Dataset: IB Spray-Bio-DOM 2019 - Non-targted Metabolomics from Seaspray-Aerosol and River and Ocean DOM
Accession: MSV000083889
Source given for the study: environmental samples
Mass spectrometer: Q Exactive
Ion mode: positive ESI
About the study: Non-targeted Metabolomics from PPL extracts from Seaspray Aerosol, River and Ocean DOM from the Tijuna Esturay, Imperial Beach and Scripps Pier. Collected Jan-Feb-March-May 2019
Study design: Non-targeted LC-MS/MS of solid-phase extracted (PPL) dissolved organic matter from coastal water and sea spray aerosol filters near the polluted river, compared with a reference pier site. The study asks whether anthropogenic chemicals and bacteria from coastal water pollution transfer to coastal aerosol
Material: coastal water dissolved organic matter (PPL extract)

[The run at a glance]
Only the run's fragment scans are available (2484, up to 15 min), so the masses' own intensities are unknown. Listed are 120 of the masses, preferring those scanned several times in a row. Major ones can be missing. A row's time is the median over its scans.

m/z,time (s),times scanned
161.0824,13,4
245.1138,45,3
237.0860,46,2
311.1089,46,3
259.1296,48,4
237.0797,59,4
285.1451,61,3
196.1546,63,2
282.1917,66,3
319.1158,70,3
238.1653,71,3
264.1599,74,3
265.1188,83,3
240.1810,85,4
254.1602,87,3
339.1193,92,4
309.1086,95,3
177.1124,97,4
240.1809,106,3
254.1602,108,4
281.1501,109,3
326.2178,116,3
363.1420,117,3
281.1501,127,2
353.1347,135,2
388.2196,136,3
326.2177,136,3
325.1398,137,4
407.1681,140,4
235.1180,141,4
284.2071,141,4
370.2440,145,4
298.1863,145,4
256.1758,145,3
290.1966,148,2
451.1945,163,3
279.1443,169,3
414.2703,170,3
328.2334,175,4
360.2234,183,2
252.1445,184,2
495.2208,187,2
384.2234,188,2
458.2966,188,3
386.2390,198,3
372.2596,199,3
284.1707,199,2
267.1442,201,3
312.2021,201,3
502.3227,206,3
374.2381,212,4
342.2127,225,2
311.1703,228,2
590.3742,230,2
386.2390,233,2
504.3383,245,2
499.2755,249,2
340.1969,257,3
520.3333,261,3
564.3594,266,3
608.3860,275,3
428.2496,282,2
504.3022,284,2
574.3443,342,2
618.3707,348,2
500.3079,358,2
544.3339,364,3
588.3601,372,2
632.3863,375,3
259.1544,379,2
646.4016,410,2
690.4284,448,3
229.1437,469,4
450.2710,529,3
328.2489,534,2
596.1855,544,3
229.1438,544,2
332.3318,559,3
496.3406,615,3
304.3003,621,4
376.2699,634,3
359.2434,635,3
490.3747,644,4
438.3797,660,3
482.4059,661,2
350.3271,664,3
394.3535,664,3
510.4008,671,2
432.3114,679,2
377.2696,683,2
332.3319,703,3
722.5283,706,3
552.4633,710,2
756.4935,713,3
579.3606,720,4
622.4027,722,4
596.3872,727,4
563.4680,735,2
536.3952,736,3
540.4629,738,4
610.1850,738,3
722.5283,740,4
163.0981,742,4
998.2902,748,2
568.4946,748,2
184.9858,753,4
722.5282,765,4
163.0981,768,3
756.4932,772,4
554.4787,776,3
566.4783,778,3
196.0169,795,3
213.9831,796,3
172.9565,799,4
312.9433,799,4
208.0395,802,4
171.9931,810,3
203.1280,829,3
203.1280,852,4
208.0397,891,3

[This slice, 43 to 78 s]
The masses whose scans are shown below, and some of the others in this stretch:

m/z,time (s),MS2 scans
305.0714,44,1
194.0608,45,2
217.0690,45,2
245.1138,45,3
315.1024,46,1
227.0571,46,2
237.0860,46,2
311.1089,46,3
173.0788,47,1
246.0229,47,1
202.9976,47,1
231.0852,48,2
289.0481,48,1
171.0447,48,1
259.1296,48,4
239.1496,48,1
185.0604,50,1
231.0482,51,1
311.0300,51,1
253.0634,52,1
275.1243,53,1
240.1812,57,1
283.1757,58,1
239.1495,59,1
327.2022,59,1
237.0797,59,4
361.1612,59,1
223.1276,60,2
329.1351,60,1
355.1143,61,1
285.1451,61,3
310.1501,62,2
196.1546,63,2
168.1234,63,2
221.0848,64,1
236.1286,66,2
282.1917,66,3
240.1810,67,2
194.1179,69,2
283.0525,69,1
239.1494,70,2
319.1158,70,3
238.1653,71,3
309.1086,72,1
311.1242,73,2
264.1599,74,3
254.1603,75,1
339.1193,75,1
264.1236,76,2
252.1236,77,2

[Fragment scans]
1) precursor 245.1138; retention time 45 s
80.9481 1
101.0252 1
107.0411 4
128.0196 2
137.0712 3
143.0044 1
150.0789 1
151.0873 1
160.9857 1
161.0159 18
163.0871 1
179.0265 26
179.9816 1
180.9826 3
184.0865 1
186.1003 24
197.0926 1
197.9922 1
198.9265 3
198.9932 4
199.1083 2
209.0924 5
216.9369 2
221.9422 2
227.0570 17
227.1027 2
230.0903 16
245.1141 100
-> Losses from the precursor: 2 H2O to 209.0924. The ion is C10H17N2O5+.

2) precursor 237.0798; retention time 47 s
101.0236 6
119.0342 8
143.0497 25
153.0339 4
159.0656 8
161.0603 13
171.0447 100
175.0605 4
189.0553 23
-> Fragments with one fitting formula: 159.0656 C7H11O4+, 119.0342 C4H7O4+, 101.0236 C4H5O3+. Ranked ion formulas (unconfirmed): C12H14ClN2O+, score 0.09. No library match.

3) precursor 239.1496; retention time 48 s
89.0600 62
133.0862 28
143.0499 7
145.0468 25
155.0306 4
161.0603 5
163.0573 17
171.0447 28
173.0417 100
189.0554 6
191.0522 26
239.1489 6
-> The ion is C10H23O6+. This scan alone may not settle the call. Much of the strong signal is not assigned to this ion.

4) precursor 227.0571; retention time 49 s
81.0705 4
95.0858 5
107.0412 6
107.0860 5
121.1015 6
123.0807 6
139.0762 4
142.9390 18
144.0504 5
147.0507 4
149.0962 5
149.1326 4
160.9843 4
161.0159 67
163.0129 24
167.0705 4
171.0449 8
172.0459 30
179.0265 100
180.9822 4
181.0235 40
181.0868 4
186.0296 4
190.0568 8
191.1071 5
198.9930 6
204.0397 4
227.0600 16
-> Fragments with one fitting formula: 123.0807 C8H11O+. No confident formula. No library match.

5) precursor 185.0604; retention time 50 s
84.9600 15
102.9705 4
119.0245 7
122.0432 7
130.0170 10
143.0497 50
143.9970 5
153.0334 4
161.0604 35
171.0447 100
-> Losses from the precursor: C2H2O to 143.0497. Ranked ion formulas (unconfirmed): C12H9O2+, score 0.66. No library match.

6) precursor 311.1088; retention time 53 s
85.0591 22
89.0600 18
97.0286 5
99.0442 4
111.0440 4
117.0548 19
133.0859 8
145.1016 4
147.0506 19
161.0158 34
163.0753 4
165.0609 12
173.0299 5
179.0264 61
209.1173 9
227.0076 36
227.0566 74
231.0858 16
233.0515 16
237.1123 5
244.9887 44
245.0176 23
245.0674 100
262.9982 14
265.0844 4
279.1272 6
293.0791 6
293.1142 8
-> Fragments with one fitting formula: 117.0548 C5H9O3+, 89.0600 C4H9O2+. No confident formula. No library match.

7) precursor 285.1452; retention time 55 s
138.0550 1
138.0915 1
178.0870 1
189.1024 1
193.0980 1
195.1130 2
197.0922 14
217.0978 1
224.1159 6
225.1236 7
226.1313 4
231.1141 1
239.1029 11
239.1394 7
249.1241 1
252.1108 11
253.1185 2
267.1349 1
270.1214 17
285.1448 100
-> Losses from the precursor: CH4O to 253.1185, CH2O2 to 239.1394, C2H6O to 239.1029, C2H4O2 to 225.1236. Likely Palythene, CC=CNC1=C(OC)C(=NCC(=O)O)CC(O)(CO)C1 (C13H20N2O5, [M+H]+). Likely class: Carboxylic acids and derivatives.
Structure candidates for C13H20N2O5 [M+H]+, most likely first: Palythene, CC=CNC1=C(OC)C(=NCC(=O)O)CC(O)(CO)C1, p=0.76; something else, p=0.24

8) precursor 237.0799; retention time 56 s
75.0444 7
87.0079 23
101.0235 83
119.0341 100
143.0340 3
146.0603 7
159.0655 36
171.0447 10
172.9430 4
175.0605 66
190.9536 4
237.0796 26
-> Fragments with one fitting formula: 159.0655 C7H11O4+, 119.0341 C4H7O4+, 101.0235 C4H5O3+, 87.0079 C3H3O3+, 75.0444 C3H7O2+. Ranked ion formulas (unconfirmed): C9H17O5S+, score 0.26. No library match.

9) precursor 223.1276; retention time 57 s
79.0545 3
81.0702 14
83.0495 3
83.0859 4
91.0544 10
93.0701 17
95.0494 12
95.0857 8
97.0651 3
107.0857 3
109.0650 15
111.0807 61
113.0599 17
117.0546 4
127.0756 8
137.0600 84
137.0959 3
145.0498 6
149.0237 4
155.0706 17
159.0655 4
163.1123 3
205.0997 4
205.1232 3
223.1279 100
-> Fragments with one fitting formula: 95.0857 C7H11+, 93.0701 C7H9+, 91.0544 C7H7+, 81.0702 C6H9+. No confident formula. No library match.

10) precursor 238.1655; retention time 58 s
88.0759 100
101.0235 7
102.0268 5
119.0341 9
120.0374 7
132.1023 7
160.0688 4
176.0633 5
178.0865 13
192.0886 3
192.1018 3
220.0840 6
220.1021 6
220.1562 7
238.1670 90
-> Fragments with one fitting formula: 132.1023 C6H14NO2+, 88.0759 C4H10NO+. Ranked ion formulas (unconfirmed): C10H24NO5+, score 0.64. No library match.

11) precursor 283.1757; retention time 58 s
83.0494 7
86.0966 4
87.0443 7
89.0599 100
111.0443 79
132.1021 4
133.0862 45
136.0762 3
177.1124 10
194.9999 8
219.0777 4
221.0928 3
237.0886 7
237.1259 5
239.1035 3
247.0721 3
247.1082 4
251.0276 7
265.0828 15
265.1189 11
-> Likely Hexaethylene glycol, OCCOCCOCCOCCOCCOCCO (C12H26O7, [M+H]+). Likely class: Organooxygen compounds.
Structure candidates for C12H26O7 [M+H]+, most likely first: Hexaethylene glycol, OCCOCCOCCOCCOCCOCCO, p=0.77; something else, p=0.23

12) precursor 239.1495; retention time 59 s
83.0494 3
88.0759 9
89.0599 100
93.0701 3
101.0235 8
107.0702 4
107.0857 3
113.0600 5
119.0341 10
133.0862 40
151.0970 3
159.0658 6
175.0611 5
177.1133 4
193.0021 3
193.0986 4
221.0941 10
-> Likely pentaethylene glycol, OCCOCCOCCOCCOCCO (C10H22O6, [M+H]+).
Structure candidates for C10H22O6 [M+H]+, most likely first: pentaethylene glycol, OCCOCCOCCOCCOCCO, p=0.81; something else, p=0.19

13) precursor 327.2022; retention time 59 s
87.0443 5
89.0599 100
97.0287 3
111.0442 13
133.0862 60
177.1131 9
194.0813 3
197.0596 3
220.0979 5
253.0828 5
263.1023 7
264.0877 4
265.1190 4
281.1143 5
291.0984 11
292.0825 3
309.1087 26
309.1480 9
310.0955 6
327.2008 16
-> [M+H]+ of C14H30O8: heptaethylene glycol, OCCOCCOCCOCCOCCOCCOCCO. Likely class: Organooxygen compounds. This scan alone may not settle the call.
Structure candidates for C14H30O8 [M+H]+, most likely first: heptaethylene glycol, OCCOCCOCCOCCOCCOCCOCCO, p=0.91; something else, p=0.09

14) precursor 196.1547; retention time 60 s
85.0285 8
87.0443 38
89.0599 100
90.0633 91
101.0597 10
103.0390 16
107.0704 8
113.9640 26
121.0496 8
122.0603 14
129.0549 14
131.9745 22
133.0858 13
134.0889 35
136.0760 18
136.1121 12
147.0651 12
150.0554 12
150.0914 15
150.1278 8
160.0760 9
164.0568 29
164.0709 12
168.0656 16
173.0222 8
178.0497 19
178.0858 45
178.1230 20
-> Tentative composition C8H22NO4+. Another ion of the same compound would help confirm this.

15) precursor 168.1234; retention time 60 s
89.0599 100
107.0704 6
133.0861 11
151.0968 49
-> Losses from the precursor: NH3 to 151.0968. Likely Triethylene glycol, OCCOCCOCCO (C6H14O4, [M+NH4]+). Likely class: Organooxygen compounds.
Structure candidates for C6H14O4 [M+NH4]+, most likely first: Triethylene glycol, OCCOCCOCCO, p=0.81; something else, p=0.19

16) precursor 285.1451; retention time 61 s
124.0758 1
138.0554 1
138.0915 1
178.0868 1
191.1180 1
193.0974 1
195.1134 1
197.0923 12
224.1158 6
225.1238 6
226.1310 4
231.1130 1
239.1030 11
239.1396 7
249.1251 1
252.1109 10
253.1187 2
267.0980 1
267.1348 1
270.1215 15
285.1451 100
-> Losses from the precursor: CH4O to 253.1187, CH2O2 to 239.1396, C2H6O to 239.1030, C2H4O2 to 225.1238. Likely Palythene, CC=CNC1=C(OC)C(=NCC(=O)O)CC(O)(CO)C1 (C13H20N2O5, [M+H]+). Likely class: Carboxylic acids and derivatives.
Structure candidates for C13H20N2O5 [M+H]+, most likely first: Palythene, CC=CNC1=C(OC)C(=NCC(=O)O)CC(O)(CO)C1, p=0.76; something else, p=0.24

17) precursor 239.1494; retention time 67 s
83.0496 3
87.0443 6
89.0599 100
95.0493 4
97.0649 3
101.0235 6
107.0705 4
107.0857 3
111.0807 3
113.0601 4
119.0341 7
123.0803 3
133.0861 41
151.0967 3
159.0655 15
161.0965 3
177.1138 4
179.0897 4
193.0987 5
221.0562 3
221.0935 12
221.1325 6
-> Likely pentaethylene glycol, OCCOCCOCCOCCOCCO (C10H22O6, [M+H]+).
Structure candidates for C10H22O6 [M+H]+, most likely first: pentaethylene glycol, OCCOCCOCCOCCOCCO, p=0.82; something else, p=0.18

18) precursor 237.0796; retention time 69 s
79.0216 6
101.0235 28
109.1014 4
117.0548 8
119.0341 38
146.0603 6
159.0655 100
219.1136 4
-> Fragments with one fitting formula: 159.0655 C7H11O4+, 119.0341 C4H7O4+, 117.0548 C5H9O3+, 101.0235 C4H5O3+. Ranked ion formulas (unconfirmed): C9H17O5S+, score 0.82. The first would be C9H16O5S as [M+H]+. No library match.

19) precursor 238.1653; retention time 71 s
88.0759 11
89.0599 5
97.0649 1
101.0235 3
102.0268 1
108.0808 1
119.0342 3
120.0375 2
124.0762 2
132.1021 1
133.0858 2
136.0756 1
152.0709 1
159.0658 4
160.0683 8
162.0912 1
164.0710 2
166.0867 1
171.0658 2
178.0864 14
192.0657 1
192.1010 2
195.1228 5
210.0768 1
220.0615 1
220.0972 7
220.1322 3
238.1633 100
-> Fragments with one fitting formula: 132.1021 C6H14NO2+, 89.0599 C4H9O2+, 88.0759 C4H10NO+. No confident formula. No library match.

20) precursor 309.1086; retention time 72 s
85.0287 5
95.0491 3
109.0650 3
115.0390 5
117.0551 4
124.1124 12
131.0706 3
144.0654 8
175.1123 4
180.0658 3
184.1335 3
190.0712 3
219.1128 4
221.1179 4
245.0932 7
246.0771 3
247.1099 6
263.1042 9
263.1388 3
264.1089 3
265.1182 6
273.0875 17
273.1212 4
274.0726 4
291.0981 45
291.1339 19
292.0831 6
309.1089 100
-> Losses from the precursor: H2O to 291.0981, 2 H2O to 273.0875, CH2O2 to 263.1042, CH2O2 + H2O to 245.0932. Ion C14H17N2O6+, likely [M+H]+ of C14H16N2O6; structure open.

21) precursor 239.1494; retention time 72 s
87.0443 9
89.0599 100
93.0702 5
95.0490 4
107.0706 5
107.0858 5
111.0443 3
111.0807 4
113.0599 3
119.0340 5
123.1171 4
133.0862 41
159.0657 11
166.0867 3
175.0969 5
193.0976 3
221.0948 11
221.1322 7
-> Likely pentaethylene glycol, OCCOCCOCCOCCOCCO (C10H22O6, [M+H]+).
Structure candidates for C10H22O6 [M+H]+, most likely first: pentaethylene glycol, OCCOCCOCCOCCOCCO, p=0.77; something else, p=0.23

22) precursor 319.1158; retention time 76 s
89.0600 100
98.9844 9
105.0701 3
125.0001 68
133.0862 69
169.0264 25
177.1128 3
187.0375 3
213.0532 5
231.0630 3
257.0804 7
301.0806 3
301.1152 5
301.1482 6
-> Fragments with one fitting formula: 89.0600 C4H9O2+. Ranked ion formulas (unconfirmed): C10H24O9P+, score 0.37; C15H20NaO6+, score 0.12. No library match.

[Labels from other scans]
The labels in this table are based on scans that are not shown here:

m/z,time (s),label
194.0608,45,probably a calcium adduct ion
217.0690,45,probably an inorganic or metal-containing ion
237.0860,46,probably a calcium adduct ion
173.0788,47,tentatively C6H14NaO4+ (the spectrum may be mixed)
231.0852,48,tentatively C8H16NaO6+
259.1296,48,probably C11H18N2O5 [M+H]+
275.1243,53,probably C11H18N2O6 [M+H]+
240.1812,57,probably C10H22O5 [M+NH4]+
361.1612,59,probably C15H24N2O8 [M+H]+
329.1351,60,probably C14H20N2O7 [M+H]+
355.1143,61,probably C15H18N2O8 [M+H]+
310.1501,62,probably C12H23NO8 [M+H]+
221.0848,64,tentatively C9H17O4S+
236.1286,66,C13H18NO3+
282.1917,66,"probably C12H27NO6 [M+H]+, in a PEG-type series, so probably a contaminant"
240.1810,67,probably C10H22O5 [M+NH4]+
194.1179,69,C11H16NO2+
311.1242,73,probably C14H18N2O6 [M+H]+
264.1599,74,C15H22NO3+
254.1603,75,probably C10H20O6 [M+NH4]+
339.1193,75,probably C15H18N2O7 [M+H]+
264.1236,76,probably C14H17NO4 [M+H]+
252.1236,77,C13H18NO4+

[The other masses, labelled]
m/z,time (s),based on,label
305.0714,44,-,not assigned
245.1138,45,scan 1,probably C10H17N2O5+
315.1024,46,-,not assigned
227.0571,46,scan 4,not assigned
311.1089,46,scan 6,not assigned
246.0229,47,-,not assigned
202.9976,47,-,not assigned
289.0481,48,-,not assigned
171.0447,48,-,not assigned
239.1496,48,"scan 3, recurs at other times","probably C10H23O6+ (the spectrum may be mixed) (perhaps background, or a peak's tail)"
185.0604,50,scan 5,not assigned
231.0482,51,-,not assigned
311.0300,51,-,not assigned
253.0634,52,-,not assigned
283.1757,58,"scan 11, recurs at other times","likely Hexaethylene glycol, C12H26O7 [M+H]+, usually a lab contaminant (perhaps background, or a peak's tail)"
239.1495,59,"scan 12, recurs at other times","likely pentaethylene glycol, C10H22O6 [M+H]+, usually a lab contaminant (perhaps background, or a peak's tail)"
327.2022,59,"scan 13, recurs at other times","likely heptaethylene glycol, C14H30O8 [M+H]+, usually a lab contaminant (perhaps background, or a peak's tail)"
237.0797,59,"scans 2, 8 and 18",not assigned
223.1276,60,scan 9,not assigned
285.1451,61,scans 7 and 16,"likely Palythene, C13H20N2O5 [M+H]+"
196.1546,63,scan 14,tentatively C8H22NO4+
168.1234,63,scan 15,"likely Triethylene glycol, C6H14O4 [M+NH4]+, usually a lab contaminant"
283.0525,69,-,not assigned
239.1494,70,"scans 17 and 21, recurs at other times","likely pentaethylene glycol, C10H22O6 [M+H]+, usually a lab contaminant (perhaps background, or a peak's tail)"
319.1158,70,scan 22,not assigned
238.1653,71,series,"likely an ethoxylated polymer, in a series with steps of C2H4O"
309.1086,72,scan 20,probably C14H16N2O6 [M+H]+